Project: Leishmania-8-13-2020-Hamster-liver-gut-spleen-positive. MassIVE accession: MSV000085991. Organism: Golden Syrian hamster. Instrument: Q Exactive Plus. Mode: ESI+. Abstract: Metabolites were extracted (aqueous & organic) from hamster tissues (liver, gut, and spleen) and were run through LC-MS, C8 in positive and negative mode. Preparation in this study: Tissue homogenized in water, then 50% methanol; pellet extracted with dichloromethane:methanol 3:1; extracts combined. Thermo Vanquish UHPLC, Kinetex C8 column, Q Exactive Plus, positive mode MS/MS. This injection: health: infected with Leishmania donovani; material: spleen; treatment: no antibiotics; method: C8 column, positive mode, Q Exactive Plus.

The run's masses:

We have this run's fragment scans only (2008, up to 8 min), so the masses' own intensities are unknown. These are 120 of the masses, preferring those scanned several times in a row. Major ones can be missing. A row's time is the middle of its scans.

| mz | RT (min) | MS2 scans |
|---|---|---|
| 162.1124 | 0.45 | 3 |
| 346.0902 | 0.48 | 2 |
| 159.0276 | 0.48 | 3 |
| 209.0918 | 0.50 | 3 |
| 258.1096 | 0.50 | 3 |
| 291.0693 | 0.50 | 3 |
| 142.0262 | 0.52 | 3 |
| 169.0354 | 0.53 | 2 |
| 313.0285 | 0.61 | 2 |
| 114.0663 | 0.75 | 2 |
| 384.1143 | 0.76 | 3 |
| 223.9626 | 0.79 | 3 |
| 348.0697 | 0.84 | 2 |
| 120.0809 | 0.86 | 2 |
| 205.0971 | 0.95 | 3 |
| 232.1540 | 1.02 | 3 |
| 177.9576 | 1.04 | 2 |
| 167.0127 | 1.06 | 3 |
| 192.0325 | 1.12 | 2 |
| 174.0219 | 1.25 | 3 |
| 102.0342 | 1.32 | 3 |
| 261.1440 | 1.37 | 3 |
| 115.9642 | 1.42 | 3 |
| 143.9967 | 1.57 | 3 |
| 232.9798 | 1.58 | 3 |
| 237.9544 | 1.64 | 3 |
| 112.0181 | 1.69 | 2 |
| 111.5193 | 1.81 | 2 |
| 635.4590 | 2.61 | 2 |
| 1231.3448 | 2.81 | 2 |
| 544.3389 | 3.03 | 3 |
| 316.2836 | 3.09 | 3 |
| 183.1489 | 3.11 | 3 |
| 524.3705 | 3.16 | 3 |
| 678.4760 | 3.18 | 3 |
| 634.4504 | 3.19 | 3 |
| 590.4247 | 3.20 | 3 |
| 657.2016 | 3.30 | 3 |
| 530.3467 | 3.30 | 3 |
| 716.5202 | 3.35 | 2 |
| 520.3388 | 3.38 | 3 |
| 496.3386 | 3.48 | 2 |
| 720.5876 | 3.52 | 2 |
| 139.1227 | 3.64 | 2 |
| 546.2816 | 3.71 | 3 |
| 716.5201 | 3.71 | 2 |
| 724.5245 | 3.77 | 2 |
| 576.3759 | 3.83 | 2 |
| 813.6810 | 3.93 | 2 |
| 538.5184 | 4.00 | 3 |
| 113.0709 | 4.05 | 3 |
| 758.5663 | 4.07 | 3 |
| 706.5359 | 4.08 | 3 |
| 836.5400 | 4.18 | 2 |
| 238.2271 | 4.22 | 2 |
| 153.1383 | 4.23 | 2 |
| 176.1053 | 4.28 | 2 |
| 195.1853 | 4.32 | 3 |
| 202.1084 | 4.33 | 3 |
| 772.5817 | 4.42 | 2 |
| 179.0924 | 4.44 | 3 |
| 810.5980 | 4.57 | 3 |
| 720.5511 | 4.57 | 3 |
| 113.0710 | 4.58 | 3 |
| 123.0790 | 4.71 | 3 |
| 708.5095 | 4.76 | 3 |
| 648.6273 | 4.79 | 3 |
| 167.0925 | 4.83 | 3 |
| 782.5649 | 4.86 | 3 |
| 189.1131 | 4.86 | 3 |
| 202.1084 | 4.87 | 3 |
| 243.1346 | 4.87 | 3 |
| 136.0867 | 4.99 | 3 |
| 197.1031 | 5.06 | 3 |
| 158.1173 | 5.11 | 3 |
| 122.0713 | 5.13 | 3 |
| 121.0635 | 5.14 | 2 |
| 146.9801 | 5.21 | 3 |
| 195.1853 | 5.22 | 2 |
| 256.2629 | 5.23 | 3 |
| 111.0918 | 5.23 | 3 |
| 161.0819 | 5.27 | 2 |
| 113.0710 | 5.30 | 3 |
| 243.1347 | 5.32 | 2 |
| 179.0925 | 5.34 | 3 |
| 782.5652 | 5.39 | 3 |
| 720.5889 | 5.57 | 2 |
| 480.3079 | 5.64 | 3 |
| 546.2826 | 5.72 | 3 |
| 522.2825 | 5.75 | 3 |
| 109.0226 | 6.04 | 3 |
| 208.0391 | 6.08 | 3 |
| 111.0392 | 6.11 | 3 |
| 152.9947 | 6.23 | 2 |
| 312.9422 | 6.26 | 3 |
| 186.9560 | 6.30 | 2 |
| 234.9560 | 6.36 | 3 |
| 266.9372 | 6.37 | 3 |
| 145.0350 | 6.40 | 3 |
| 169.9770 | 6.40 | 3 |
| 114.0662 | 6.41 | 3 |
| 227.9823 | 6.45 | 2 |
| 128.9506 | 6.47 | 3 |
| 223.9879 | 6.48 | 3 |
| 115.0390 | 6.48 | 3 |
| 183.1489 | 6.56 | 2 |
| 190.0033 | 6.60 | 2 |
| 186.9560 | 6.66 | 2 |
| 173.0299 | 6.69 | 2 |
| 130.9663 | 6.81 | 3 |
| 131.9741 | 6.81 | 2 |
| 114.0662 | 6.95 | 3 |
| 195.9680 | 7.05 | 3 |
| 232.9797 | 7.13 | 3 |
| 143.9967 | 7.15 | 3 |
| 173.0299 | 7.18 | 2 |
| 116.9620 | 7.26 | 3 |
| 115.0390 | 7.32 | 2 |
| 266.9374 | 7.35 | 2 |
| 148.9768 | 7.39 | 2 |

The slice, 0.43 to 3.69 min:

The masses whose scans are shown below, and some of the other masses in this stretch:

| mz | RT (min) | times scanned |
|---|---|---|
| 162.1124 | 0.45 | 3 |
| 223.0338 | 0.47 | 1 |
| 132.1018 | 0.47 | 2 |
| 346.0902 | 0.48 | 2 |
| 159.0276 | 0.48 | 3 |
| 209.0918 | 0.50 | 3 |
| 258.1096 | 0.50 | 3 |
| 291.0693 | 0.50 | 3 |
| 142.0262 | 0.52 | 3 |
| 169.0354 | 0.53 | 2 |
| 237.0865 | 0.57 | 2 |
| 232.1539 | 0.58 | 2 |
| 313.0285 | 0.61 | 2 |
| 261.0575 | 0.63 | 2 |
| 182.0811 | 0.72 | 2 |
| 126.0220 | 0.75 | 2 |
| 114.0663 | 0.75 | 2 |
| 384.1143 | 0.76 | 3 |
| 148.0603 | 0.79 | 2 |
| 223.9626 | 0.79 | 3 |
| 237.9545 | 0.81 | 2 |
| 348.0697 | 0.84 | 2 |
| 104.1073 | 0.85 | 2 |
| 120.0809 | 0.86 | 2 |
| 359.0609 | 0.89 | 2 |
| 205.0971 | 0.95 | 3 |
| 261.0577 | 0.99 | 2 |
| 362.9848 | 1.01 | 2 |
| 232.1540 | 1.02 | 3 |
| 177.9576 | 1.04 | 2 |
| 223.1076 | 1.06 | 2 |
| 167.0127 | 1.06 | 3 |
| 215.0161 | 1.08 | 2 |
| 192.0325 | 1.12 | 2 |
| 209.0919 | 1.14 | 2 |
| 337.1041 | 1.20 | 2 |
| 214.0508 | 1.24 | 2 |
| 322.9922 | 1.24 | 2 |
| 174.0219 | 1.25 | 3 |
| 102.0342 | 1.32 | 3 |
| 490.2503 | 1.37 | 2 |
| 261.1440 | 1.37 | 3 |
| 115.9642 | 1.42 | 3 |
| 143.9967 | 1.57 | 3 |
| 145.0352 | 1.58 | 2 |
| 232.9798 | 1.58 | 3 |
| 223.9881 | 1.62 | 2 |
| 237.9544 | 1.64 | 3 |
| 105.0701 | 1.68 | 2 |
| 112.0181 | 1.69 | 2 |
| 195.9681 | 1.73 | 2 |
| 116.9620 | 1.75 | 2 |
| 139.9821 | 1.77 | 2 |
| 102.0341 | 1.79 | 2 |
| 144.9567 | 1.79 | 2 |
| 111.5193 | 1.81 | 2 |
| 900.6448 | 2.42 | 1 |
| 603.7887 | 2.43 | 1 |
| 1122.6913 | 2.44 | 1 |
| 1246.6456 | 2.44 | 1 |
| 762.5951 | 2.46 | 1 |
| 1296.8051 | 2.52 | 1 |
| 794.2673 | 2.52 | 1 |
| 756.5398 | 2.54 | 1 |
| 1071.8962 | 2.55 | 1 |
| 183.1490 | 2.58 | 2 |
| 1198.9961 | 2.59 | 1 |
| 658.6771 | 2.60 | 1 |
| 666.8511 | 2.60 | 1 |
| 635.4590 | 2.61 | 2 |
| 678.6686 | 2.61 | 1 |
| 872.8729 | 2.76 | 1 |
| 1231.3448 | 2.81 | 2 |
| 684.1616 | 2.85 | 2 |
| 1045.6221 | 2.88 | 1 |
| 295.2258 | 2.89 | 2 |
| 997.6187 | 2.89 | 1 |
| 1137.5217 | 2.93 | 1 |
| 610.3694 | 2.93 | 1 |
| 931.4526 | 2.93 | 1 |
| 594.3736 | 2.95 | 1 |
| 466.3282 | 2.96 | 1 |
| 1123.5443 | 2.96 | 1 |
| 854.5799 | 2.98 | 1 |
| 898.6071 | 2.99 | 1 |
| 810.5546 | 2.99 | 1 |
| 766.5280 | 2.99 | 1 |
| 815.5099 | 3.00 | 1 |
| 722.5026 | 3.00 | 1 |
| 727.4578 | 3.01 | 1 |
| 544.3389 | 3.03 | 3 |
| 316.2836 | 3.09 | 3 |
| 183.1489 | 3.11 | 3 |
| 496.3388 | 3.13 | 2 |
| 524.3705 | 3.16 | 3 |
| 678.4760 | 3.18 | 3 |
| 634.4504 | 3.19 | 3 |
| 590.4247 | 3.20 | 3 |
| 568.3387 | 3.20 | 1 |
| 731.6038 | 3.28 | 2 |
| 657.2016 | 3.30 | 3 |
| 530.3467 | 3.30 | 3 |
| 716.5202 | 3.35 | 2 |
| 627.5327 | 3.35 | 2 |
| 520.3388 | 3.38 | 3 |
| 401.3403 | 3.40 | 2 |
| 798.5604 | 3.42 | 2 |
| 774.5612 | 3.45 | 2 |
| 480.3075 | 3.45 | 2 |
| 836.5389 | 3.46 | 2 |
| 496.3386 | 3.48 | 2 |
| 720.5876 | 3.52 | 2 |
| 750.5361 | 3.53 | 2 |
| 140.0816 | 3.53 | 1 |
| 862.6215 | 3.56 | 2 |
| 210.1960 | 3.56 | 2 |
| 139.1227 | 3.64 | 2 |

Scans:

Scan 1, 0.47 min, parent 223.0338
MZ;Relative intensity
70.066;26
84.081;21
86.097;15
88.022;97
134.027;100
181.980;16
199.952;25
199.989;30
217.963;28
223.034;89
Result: Not annotated.

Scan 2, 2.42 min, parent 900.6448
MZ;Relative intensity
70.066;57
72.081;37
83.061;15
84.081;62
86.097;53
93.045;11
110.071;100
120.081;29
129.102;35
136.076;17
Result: Fragments with one fitting formula: 120.081 C8H10N+, 110.071 C5H8N3+, 93.045 C5H5N2+, 86.097 C5H12N+, 84.081 C5H10N+, 83.061 C4H7N2+, 72.081 C4H10N+, 70.066 C4H8N+.

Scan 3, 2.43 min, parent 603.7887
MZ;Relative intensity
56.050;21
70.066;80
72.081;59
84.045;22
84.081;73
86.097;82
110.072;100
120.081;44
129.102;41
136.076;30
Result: Fragments with one fitting formula: 120.081 C8H10N+, 110.072 C5H8N3+, 86.097 C5H12N+, 84.081 C5H10N+, 84.045 C4H6NO+, 72.081 C4H10N+, 70.066 C4H8N+, 56.050 C3H6N+.

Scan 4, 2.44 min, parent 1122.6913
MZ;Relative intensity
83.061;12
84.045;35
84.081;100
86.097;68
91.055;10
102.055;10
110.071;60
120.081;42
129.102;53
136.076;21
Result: Fragments with one fitting formula: 120.081 C8H10N+, 110.071 C5H8N3+, 102.055 C4H8NO2+, 91.055 C7H7+, 86.097 C5H12N+, 84.081 C5H10N+, 84.045 C4H6NO+, 83.061 C4H7N2+.

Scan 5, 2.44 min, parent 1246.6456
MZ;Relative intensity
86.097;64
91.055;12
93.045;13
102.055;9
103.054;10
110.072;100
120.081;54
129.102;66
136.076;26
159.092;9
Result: Fragments with one fitting formula: 159.092 C10H11N2+, 120.081 C8H10N+, 110.072 C5H8N3+, 103.054 C8H7+, 102.055 C4H8NO2+, 93.045 C5H5N2+, 91.055 C7H7+, 86.097 C5H12N+.

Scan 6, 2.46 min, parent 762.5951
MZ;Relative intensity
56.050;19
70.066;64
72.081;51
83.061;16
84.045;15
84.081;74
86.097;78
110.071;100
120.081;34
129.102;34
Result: Fragments with one fitting formula: 120.081 C8H10N+, 110.071 C5H8N3+, 86.097 C5H12N+, 84.081 C5H10N+, 84.045 C4H6NO+, 83.061 C4H7N2+, 72.081 C4H10N+, 70.066 C4H8N+, 56.050 C3H6N+.

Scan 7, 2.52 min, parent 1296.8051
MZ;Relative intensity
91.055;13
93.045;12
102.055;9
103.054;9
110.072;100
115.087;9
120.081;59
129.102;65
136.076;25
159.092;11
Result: Fragments with one fitting formula: 159.092 C10H11N2+, 120.081 C8H10N+, 115.087 C5H11N2O+, 110.072 C5H8N3+, 103.054 C8H7+, 102.055 C4H8NO2+, 93.045 C5H5N2+, 91.055 C7H7+.

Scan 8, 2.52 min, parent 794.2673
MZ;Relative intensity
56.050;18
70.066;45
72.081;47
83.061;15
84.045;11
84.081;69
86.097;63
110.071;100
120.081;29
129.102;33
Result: Fragments with one fitting formula: 120.081 C8H10N+, 110.071 C5H8N3+, 86.097 C5H12N+, 84.081 C5H10N+, 84.045 C4H6NO+, 83.061 C4H7N2+, 72.081 C4H10N+, 70.066 C4H8N+, 56.050 C3H6N+.

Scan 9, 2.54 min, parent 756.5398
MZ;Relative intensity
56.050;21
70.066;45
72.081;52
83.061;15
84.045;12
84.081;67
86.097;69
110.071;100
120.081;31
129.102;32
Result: Fragments with one fitting formula: 120.081 C8H10N+, 110.071 C5H8N3+, 86.097 C5H12N+, 84.081 C5H10N+, 84.045 C4H6NO+, 83.061 C4H7N2+, 72.081 C4H10N+, 70.066 C4H8N+, 56.050 C3H6N+.

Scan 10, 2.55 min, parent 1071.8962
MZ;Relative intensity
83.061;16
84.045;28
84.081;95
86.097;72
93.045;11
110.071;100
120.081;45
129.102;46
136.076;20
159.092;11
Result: Fragments with one fitting formula: 159.092 C10H11N2+, 120.081 C8H10N+, 110.071 C5H8N3+, 93.045 C5H5N2+, 86.097 C5H12N+, 84.081 C5H10N+, 84.045 C4H6NO+, 83.061 C4H7N2+.

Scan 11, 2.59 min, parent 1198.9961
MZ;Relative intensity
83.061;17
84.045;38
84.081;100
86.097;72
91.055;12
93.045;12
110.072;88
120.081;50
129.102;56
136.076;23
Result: Fragments with one fitting formula: 120.081 C8H10N+, 110.072 C5H8N3+, 93.045 C5H5N2+, 91.055 C7H7+, 86.097 C5H12N+, 84.081 C5H10N+, 84.045 C4H6NO+, 83.061 C4H7N2+.

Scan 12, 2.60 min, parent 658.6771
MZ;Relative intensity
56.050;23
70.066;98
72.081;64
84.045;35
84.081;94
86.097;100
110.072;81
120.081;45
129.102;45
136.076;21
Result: Fragments with one fitting formula: 120.081 C8H10N+, 110.072 C5H8N3+, 86.097 C5H12N+, 84.081 C5H10N+, 84.045 C4H6NO+, 72.081 C4H10N+, 70.066 C4H8N+, 56.050 C3H6N+.

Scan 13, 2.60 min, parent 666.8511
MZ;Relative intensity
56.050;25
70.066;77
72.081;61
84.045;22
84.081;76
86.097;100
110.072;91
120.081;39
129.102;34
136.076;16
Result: Fragments with one fitting formula: 120.081 C8H10N+, 110.072 C5H8N3+, 86.097 C5H12N+, 84.081 C5H10N+, 84.045 C4H6NO+, 72.081 C4H10N+, 70.066 C4H8N+, 56.050 C3H6N+.

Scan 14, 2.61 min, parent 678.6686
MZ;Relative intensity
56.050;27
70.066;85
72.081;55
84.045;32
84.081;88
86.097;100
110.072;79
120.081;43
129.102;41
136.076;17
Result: Fragments with one fitting formula: 120.081 C8H10N+, 110.072 C5H8N3+, 86.097 C5H12N+, 84.081 C5H10N+, 84.045 C4H6NO+, 72.081 C4H10N+, 70.066 C4H8N+, 56.050 C3H6N+.

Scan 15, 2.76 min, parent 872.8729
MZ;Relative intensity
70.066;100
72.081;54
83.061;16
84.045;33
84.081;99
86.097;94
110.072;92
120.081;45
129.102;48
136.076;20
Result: Fragments with one fitting formula: 120.081 C8H10N+, 110.072 C5H8N3+, 86.097 C5H12N+, 84.081 C5H10N+, 84.045 C4H6NO+, 83.061 C4H7N2+, 72.081 C4H10N+, 70.066 C4H8N+.

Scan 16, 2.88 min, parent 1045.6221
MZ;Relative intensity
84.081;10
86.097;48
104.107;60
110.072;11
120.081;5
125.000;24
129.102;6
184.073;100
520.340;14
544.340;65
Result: Fragments with one fitting formula: 110.072 C5H8N3+, 104.107 C5H14NO+, 86.097 C5H12N+, 84.081 C5H10N+.

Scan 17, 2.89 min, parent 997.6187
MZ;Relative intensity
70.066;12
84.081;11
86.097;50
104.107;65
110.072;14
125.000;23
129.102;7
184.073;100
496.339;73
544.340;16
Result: Fragments with one fitting formula: 110.072 C5H8N3+, 104.107 C5H14NO+, 86.097 C5H12N+, 84.081 C5H10N+, 70.066 C4H8N+.

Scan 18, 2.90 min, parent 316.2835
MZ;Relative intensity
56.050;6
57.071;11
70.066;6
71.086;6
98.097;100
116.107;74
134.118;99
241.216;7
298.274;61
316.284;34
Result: [M+H]+ of C18H37NO3; a weak lead is N,N-bis(2-hydroxypropyl)dodecanamide, CCCCCCCCCCCC(=O)N(CC(C)O)CC(C)O or something close to it. Estimated probability 0.62. Likely class: Fatty Acyls.
Peaks:
- 316.284 C18H38NO3+ precursor
- 298.274 C18H36NO2+ loss of H2O
- 241.216 C15H29O2+ loss of C3H9NO
- 134.118 C6H16NO2+ loss of C12H22O
- 116.107 C6H14NO+
- 98.097 C6H12N+
- 71.086 C5H11+
- 70.066 C4H8N+
- 57.071 C4H9+
- 56.050 C3H6N+

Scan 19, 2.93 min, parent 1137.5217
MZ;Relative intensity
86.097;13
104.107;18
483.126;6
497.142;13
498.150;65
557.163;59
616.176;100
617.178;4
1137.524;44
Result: Fragments with one fitting formula: 104.107 C5H14NO+, 86.097 C5H12N+.

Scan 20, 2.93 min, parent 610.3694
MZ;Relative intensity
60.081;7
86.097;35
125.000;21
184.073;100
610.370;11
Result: A weak lead: PC 21:1;O2, C29H56NO10P, [M+H]+. Estimated probability 0.97.
Peaks:
- 610.370 C29H57NO10P+ precursor
- 184.073 C5H15NO4P+
- 125.000 C2H6O4P+
- 86.097 C5H12N+
- 60.081 C3H10N+

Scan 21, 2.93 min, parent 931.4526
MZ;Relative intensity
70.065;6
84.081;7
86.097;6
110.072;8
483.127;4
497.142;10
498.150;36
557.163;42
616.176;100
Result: Fragments with one fitting formula: 110.072 C5H8N3+, 86.097 C5H12N+, 84.081 C5H10N+, 70.065 C4H8N+.

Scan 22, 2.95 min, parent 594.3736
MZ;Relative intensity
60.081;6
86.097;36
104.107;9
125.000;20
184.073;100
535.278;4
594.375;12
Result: Likely the lipid PC 21:1;O (C29H57NO9P, [M]+). Estimated probability 0.85.
Peaks:
- 594.375 C29H57NO9P+ precursor
- 184.073 C5H15NO4P+
- 125.000 C2H6O4P+
- 104.107 C5H14NO+
- 86.097 C5H12N+
- 60.081 C3H10N+

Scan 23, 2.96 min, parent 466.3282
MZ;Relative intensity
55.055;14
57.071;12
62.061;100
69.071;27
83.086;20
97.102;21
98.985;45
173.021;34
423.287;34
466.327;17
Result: Ion C23H49NO6P+, likely [M+H]+ of C23H48NO6P; structure open. Estimated probability 0.98. Likely class: Glycerophospholipids.
Peaks:
- 466.327 C23H49NO6P+ precursor
- 423.287 C21H44O6P+ loss of C2H5N
- 173.021 C3H10O6P+
- 98.985 H4O4P+
- 97.102 C7H13+
- 83.086 C6H11+
- 69.071 C5H9+
- 62.061 C2H8NO+
- 57.071 C4H9+
- 55.055 C4H7+

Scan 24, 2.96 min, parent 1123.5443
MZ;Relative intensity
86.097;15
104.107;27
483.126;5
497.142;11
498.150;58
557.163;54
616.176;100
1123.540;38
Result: Fragments with one fitting formula: 104.107 C5H14NO+, 86.097 C5H12N+.

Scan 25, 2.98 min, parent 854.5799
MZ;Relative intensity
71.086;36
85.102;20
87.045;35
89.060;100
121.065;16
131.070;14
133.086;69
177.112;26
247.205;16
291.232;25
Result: [M+NH4]+ of C43H80O15; a weak lead is CCCCCCCCCc1ccc(OCCOCCOCCOCCOCCOCCOCCOCCOCCOCCOCCOCCOCCOCCO)cc1 or something close to it. Estimated probability 0.52.
Peaks:
- 291.232 C19H31O2+
- 247.205 C17H27O+
- 177.112 C8H17O4+
- 133.086 C6H13O3+
- 131.070 C6H11O3+
- 121.065 C8H9O+
- 89.060 C4H9O2+
- 87.045 C4H7O2+
- 85.102 C6H13+
- 71.086 C5H11+
Candidates for C43H80O15 [M+NH4]+, with the chance of each:
- 0.33 CCCCCCCCCc1ccc(OCCOCCOCCOCCOCCOCCOCCOCCOCCOCCOCCOCCOCCOCCO)cc1
- 0.06 CCC(C)CCC(CC)c1ccc(OCCOCCOCCOCCOCCOCCOCCOCCOCCOCCOCCOCCOCCOCCO)cc1
- 0.04 CCCCCCC(C)(C)c1ccc(OCCOCCOCCOCCOCCOCCOCCOCCOCCOCCOCCOCCOCCOCCO)cc1
- 0.57 not listed

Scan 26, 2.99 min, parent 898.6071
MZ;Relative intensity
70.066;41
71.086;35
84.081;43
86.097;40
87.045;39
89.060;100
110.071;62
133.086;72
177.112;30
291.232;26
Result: Tentative composition C45H88NO16+. This scan alone may not settle the call. Estimated probability 0.86.
Peaks:
- 291.232 C19H31O2+
- 177.112 C8H17O4+
- 133.086 C6H13O3+
- 89.060 C4H9O2+
- 87.045 C4H7O2+
- 71.086 C5H11+

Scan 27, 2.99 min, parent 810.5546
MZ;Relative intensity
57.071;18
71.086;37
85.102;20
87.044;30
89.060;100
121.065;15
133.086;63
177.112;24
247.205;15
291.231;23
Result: [M+NH4]+ of C41H76O14, probably CCCCCCCCCc1ccc(OCCOCCOCCOCCOCCOCCOCCOCCOCCOCCOCCOCCOCCO)cc1. Estimated probability 0.78.
Peaks:
- 291.231 C19H31O2+ (*CCOCCOc1ccc(CCCCCCCCC)cc1)
- 247.205 C17H27O+ (*CCOc1ccc(CCCCCCCCC)cc1)
- 177.112 C8H17O4+ (*CCOCCOCCOCCO)
- 133.086 C6H13O3+ (*CCOCCOCCO)
- 121.065 C8H9O+
- 89.060 C4H9O2+ (*CCOCCO)
- 87.044 C4H7O2+
- 85.102 C6H13+ (*CCCCCC)
- 71.086 C5H11+ (*CCCCC)
- 57.071 C4H9+ (*CCCC)
Candidates for C41H76O14 [M+NH4]+, with the chance of each:
- 0.78 CCCCCCCCCc1ccc(OCCOCCOCCOCCOCCOCCOCCOCCOCCOCCOCCOCCOCCO)cc1
- 0.22 not listed

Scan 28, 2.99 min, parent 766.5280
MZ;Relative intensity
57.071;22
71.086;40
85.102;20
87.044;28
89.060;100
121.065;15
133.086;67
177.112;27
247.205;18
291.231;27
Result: [M+NH4]+ of C39H72O13; a weak lead is CCCCCCCCCc1ccc(OCCOCCOCCOCCOCCOCCOCCOCCOCCOCCOCCOCCO)cc1 or something close to it. Estimated probability 0.52.
Peaks:
- 291.231 C19H31O2+
- 247.205 C17H27O+
- 177.112 C8H17O4+
- 133.086 C6H13O3+
- 121.065 C8H9O+
- 89.060 C4H9O2+
- 87.044 C4H7O2+
- 85.102 C6H13+
- 71.086 C5H11+
- 57.071 C4H9+
Candidates for C39H72O13 [M+NH4]+, with the chance of each:
- 0.33 CCCCCCCCCc1ccc(OCCOCCOCCOCCOCCOCCOCCOCCOCCOCCOCCOCCO)cc1
- 0.04 CCCCCCC(C)(C)c1ccc(OCCOCCOCCOCCOCCOCCOCCOCCOCCOCCOCCOCCO)cc1
- 0.63 not listed

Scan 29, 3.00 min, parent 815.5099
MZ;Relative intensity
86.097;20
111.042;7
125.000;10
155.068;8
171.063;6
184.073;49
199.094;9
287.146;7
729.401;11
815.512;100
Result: Elutes with scan 27, and together they fit one molecule, C41H76O14, as [M+NH4]+ there and [M+Na]+ here. Going by this scan only: Fragments with one fitting formula: 86.097 C5H12N+.

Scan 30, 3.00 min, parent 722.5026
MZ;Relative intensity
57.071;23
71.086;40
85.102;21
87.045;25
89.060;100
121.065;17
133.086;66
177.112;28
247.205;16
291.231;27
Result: [M+NH4]+ of C37H68O12; a weak lead is CCCCCCCCCc1ccc(OCCOCCOCCOCCOCCOCCOCCOCCOCCOCCOCCO)cc1 or something close to it. Estimated probability 0.52. Likely class: Phenol ethers.
Peaks:
- 291.231 C19H31O2+
- 247.205 C17H27O+
- 177.112 C8H17O4+
- 133.086 C6H13O3+
- 121.065 C8H9O+
- 89.060 C4H9O2+
- 87.045 C4H7O2+
- 85.102 C6H13+
- 71.086 C5H11+
- 57.071 C4H9+
Candidates for C37H68O12 [M+NH4]+, with the chance of each:
- 0.37 CCCCCCCCCc1ccc(OCCOCCOCCOCCOCCOCCOCCOCCOCCOCCOCCO)cc1
- 0.11 CCCCCCC(C)(C)c1ccc(OCCOCCOCCOCCOCCOCCOCCOCCOCCOCCOCCO)cc1
- 0.06 CCC(C)CCC(CC)c1ccc(OCCOCCOCCOCCOCCOCCOCCOCCOCCOCCOCCO)cc1
- 0.46 not listed

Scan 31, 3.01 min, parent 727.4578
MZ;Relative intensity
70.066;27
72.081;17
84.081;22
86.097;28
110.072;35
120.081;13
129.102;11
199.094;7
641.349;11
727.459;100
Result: Elutes with scan 30, and together they fit one molecule, C37H68O12, as [M+NH4]+ there and [M+Na]+ here. From this scan alone: Fragments with one fitting formula: 120.081 C8H10N+, 110.072 C5H8N3+, 86.097 C5H12N+, 84.081 C5H10N+, 72.081 C4H10N+, 70.066 C4H8N+.

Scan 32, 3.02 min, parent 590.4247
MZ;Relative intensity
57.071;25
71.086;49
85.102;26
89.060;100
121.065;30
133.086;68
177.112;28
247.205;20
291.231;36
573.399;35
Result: [M+NH4]+ of C31H56O9; a weak lead is CCCCCCCCCc1ccc(OCCOCCOCCOCCOCCOCCOCCOCCO)cc1 or something close to it. Estimated probability 0.52.
Peaks:
- 573.399 C31H57O9+ loss of NH3
- 291.231 C19H31O2+
- 247.205 C17H27O+
- 121.065 C8H9O+
- 85.102 C6H13+
- 71.086 C5H11+
- 57.071 C4H9+
Candidates for C31H56O9 [M+NH4]+, with the chance of each:
- 0.30 CCCCCCCCCc1ccc(OCCOCCOCCOCCOCCOCCOCCOCCO)cc1
- 0.20 CCCCCCC(C)(C)c1ccc(OCCOCCOCCOCCOCCOCCOCCOCCO)cc1
- 0.50 not listed

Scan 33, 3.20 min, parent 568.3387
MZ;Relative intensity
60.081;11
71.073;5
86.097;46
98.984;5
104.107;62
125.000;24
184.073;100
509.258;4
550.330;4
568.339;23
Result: A weak lead: LPC 22:6, C30H50NO7P, [M+H]+. Estimated probability 0.54.
Peaks:
- 568.339 C30H51NO7P+ precursor
- 550.330 C30H49NO6P+ loss of H2O
- 184.073 C5H15NO4P+
- 125.000 C2H6O4P+
- 104.107 C5H14NO+
- 98.984 H4O4P+
- 86.097 C5H12N+
- 60.081 C3H10N+

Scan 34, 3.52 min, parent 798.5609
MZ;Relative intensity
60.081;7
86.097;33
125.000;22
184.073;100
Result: [M+H]+ of PC 36:4;O, C44H80NO9P. Estimated probability 0.95.
Peaks:
- 184.073 C5H15NO4P+
- 125.000 C2H6O4P+
- 86.097 C5H12N+
- 60.081 C3H10N+

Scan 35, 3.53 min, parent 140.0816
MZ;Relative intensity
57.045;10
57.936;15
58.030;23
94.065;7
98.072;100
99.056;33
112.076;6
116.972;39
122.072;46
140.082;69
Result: Composition C6H10N3O+; not identified further. Estimated probability 0.99.
Peaks:
- 140.082 C6H10N3O+ precursor
- 122.072 C6H8N3+ loss of H2O
- 99.056 C4H7N2O+ loss of C2H3N
- 98.072 C4H8N3+ loss of C2H2O
- 58.030 C2H4NO+ loss of C4H6N2
- 57.045 C2H5N2+ loss of C4H5NO

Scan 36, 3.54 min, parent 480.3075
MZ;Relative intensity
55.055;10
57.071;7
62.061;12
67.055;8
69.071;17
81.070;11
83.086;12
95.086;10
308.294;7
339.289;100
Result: Fragments are those of a lysophosphatidylethanolamine. Mass fits LPE 18:1, C23H46NO7P, as [M+H]+.
Peaks:
- 339.289 C21H39O3+ loss of C2H8NO4P
- 308.294 C20H38NO+ loss of C3H9O6P
- 95.086 C7H11+
- 83.086 C6H11+
- 81.070 C6H9+
- 69.071 C5H9+
- 67.055 C5H7+
- 62.061 C2H8NO+
- 57.071 C4H9+
- 55.055 C4H7+

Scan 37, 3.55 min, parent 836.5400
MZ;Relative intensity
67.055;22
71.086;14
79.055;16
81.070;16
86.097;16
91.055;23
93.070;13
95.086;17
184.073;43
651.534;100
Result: [M+H]+ of PS 40:6, C46H78NO10P (rule-based lipid annotation).
Peaks:
- 95.086 C7H11+
- 93.070 C7H9+
- 91.055 C7H7+
- 81.070 C6H9+
- 79.055 C6H7+
- 71.086 C5H11+
- 67.055 C5H7+

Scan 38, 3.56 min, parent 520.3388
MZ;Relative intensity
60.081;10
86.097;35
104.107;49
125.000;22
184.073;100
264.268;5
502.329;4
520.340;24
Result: lysophosphatidylcholine; LPC 18:2; C26H50NO7P; [M+H]+. The chain is known only by its carbons and double bonds.
Peaks:
- 520.340 C26H51NO7P+ precursor
- 502.329 C26H49NO6P+ loss of H2O
- 264.268 C18H34N+
- 184.073 C5H15NO4P+
- 125.000 C2H6O4P+
- 104.107 C5H14NO+
- 86.097 C5H12N+
- 60.081 C3H10N+

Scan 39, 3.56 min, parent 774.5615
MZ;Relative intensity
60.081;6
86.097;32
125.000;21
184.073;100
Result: Composition C42H81NO9P+; not identified further. Estimated probability 0.95. Likely class: Glycerophospholipids.
Peaks:
- 184.073 C5H15NO4P+
- 125.000 C2H6O4P+
- 86.097 C5H12N+
- 60.081 C3H10N+

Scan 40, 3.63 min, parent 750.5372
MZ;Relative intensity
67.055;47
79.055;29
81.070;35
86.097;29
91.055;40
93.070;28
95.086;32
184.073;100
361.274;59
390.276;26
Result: Composition C43H77NO7P+; not identified further. Estimated probability 1.00. Likely class: Glycerophospholipids.
Peaks:
- 390.276 C20H41NO4P+
- 361.274 C23H37O3+
- 184.073 C5H15NO4P+
- 95.086 C7H11+
- 93.070 C7H9+
- 91.055 C7H7+
- 86.097 C5H12N+
- 81.070 C6H9+
- 79.055 C6H7+
- 67.055 C5H7+

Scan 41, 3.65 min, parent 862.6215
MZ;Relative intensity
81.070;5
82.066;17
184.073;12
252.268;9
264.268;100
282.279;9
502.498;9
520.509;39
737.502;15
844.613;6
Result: C46H87NO13, [M+H]+: Hex2Cer 18:1;O2/16:0 or an isomer (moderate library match).
Peaks:
- 520.509 C34H66NO2+
- 502.498 C34H64NO+
- 282.279 C18H36NO+
- 264.268 C18H34N+

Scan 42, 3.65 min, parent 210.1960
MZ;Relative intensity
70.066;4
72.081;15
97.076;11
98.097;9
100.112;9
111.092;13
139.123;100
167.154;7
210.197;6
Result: Composition C12H24N3+; not identified further. Estimated probability 0.98.
Peaks:
- 210.197 C12H24N3+ precursor
- 167.154 C10H19N2+ loss of C2H5N
- 139.123 C8H15N2+ loss of C4H9N
- 111.092 C6H11N2+ loss of C6H13N
- 100.112 C6H14N+ loss of C6H10N2
- 98.097 C6H12N+ loss of C6H12N2
- 97.076 C5H9N2+ loss of C7H15N
- 72.081 C4H10N+ loss of C8H14N2
- 70.066 C4H8N+ loss of C8H16N2

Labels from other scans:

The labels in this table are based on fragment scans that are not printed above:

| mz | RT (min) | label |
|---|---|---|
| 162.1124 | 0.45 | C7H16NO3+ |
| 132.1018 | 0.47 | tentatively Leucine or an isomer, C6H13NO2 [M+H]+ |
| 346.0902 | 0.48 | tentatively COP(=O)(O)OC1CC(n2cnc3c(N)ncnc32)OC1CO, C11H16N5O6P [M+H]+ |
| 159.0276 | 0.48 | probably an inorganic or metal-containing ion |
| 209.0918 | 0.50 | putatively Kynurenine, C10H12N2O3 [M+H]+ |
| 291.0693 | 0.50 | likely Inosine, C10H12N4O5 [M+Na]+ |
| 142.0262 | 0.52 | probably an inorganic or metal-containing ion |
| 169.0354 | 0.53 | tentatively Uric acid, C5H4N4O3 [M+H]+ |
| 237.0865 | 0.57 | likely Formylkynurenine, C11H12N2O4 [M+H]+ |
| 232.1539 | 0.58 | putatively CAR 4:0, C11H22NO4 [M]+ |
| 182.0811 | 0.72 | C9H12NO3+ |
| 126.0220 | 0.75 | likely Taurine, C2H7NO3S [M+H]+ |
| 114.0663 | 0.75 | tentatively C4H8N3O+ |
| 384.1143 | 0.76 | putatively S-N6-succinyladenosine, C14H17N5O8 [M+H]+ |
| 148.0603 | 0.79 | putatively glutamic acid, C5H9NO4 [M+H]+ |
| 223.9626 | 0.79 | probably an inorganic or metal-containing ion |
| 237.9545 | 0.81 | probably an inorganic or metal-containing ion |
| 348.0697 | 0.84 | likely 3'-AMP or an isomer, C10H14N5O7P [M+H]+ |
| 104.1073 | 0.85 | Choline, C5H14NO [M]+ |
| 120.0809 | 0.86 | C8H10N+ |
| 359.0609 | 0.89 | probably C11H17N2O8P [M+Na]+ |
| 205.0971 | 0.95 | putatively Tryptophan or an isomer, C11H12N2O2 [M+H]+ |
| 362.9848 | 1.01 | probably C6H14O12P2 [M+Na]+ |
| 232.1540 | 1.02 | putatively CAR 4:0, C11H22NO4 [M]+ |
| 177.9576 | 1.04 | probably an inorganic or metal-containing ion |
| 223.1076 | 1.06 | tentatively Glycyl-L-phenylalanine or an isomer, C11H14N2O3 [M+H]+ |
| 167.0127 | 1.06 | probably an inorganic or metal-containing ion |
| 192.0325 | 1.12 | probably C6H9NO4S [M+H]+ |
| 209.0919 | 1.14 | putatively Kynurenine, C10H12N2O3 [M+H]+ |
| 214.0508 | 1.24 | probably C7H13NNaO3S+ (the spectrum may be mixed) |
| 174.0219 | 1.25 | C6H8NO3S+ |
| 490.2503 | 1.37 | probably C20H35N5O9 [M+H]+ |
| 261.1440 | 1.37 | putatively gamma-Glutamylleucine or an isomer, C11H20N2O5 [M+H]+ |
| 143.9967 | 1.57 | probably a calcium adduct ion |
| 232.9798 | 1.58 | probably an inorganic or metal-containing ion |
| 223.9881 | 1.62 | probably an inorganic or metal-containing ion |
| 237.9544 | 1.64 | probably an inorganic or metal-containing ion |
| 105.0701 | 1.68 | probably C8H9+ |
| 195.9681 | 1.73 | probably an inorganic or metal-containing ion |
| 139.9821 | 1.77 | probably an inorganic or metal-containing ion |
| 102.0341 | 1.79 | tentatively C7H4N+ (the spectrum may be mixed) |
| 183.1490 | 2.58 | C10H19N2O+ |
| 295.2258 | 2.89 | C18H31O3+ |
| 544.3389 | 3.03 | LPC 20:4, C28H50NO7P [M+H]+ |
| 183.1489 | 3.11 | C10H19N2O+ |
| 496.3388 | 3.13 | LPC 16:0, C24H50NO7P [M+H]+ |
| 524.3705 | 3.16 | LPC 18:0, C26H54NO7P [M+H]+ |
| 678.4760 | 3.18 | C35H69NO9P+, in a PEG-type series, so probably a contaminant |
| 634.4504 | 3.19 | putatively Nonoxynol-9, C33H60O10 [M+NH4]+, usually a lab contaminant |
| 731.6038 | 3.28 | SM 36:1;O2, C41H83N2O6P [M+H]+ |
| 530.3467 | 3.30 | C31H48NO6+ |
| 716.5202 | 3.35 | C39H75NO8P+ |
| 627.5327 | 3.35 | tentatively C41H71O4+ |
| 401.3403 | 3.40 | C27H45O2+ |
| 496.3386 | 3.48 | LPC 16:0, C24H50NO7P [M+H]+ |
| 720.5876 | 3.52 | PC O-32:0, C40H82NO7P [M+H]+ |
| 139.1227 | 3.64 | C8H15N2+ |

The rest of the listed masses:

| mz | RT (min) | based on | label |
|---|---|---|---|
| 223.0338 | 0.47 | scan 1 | unlabelled |
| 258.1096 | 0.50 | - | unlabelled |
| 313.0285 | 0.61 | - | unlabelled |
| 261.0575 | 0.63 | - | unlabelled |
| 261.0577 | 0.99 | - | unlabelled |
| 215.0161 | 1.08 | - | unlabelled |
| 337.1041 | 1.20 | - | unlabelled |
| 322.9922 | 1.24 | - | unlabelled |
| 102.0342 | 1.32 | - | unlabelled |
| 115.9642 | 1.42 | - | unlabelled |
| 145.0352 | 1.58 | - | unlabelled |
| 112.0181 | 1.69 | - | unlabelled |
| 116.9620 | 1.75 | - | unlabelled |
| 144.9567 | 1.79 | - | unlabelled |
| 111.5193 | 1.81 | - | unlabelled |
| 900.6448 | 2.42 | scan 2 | unlabelled |
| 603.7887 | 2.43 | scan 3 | unlabelled |
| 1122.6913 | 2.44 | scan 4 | unlabelled |
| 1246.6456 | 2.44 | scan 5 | unlabelled |
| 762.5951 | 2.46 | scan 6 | unlabelled |
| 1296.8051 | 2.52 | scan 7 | unlabelled |
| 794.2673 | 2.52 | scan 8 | unlabelled |
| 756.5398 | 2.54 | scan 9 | unlabelled |
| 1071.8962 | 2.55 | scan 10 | unlabelled |
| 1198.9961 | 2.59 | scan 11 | unlabelled |
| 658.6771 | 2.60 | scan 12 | unlabelled |
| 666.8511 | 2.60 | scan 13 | unlabelled |
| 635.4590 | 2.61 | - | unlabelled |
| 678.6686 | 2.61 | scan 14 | unlabelled |
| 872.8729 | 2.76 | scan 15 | unlabelled |
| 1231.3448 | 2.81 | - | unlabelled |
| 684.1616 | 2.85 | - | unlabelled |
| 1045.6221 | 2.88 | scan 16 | unlabelled |
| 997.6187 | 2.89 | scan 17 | unlabelled |
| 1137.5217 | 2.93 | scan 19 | unlabelled |
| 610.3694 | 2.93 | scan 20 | tentatively PC 21:1;O2, C29H56NO10P [M+H]+ |
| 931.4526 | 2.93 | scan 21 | unlabelled |
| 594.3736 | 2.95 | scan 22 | likely PC 21:1;O, C29H57NO9P [M]+ |
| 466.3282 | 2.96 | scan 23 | probably C23H48NO6P [M+H]+ |
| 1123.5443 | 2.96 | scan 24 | unlabelled |
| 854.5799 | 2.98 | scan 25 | tentatively CCCCCCCCCc1ccc(OCCOCCOCCOCCOCCOCCOCCOCCOCCOCCOCCOCCOCCOCCO)cc1 or an isomer, C43H80O15 [M+NH4]+, usually a lab contaminant |
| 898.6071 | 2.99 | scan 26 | tentatively C45H88NO16+, in a PEG-type series, so probably a contaminant |
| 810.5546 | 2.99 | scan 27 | likely CCCCCCCCCc1ccc(OCCOCCOCCOCCOCCOCCOCCOCCOCCOCCOCCOCCOCCO)cc1, C41H76O14 [M+NH4]+, usually a lab contaminant |
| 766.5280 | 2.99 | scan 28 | tentatively CCCCCCCCCc1ccc(OCCOCCOCCOCCOCCOCCOCCOCCOCCOCCOCCOCCO)cc1 or an isomer, C39H72O13 [M+NH4]+, usually a lab contaminant |
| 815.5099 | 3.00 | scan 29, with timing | probably [M+Na]+ of the molecule that gives 810.5546 (C41H76O14), usually a lab contaminant |
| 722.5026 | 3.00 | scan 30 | tentatively CCCCCCCCCc1ccc(OCCOCCOCCOCCOCCOCCOCCOCCOCCOCCOCCO)cc1 or an isomer, C37H68O12 [M+NH4]+, usually a lab contaminant |
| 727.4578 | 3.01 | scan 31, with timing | probably [M+Na]+ of the molecule that gives 722.5026 (C37H68O12), usually a lab contaminant |
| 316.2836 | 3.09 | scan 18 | tentatively N,N-bis(2-hydroxypropyl)dodecanamide or an isomer, C18H37NO3 [M+H]+, usually a lab contaminant |
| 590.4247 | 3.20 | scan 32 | tentatively CCCCCCCCCc1ccc(OCCOCCOCCOCCOCCOCCOCCOCCO)cc1 or an isomer, C31H56O9 [M+NH4]+, usually a lab contaminant |
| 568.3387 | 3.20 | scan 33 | tentatively LPC 22:6, C30H50NO7P [M+H]+ |
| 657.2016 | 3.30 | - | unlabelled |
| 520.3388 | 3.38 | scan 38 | LPC 18:2, C26H50NO7P [M+H]+ |
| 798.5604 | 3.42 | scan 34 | PC 36:4;O, C44H80NO9P [M+H]+ |
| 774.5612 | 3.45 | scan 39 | C42H81NO9P+ |
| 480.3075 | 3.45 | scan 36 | LPE 18:1, C23H46NO7P [M+H]+ |
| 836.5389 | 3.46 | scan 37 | PS 40:6, C46H78NO10P [M+H]+ |
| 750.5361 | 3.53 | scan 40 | C43H77NO7P+ |
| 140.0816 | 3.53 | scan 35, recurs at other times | C6H10N3O+ (perhaps background, or a peak's tail) |
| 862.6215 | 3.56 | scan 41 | tentatively Hex2Cer 18:1;O2/16:0 or an isomer, C46H87NO13 [M+H]+ |
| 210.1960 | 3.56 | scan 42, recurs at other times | C12H24N3+ (perhaps background, or a peak's tail) |

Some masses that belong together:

- At 2.99 min, 2 masses probably come from one molecule, likely CCCCCCCCCc1ccc(OCCOCCOCCOCCOCCOCCOCCOCCOCCOCCOCCOCCOCCO)cc1 (C41H76O14), usually a lab contaminant: 810.5546 [M+NH4]+ and 815.5099 [M+Na]+.
- At 3.00 min, 2 masses probably come from one molecule, tentatively CCCCCCCCCc1ccc(OCCOCCOCCOCCOCCOCCOCCOCCOCCOCCOCCO)cc1 or an isomer (C37H68O12), usually a lab contaminant: 722.5026 [M+NH4]+ and 727.4578 [M+Na]+.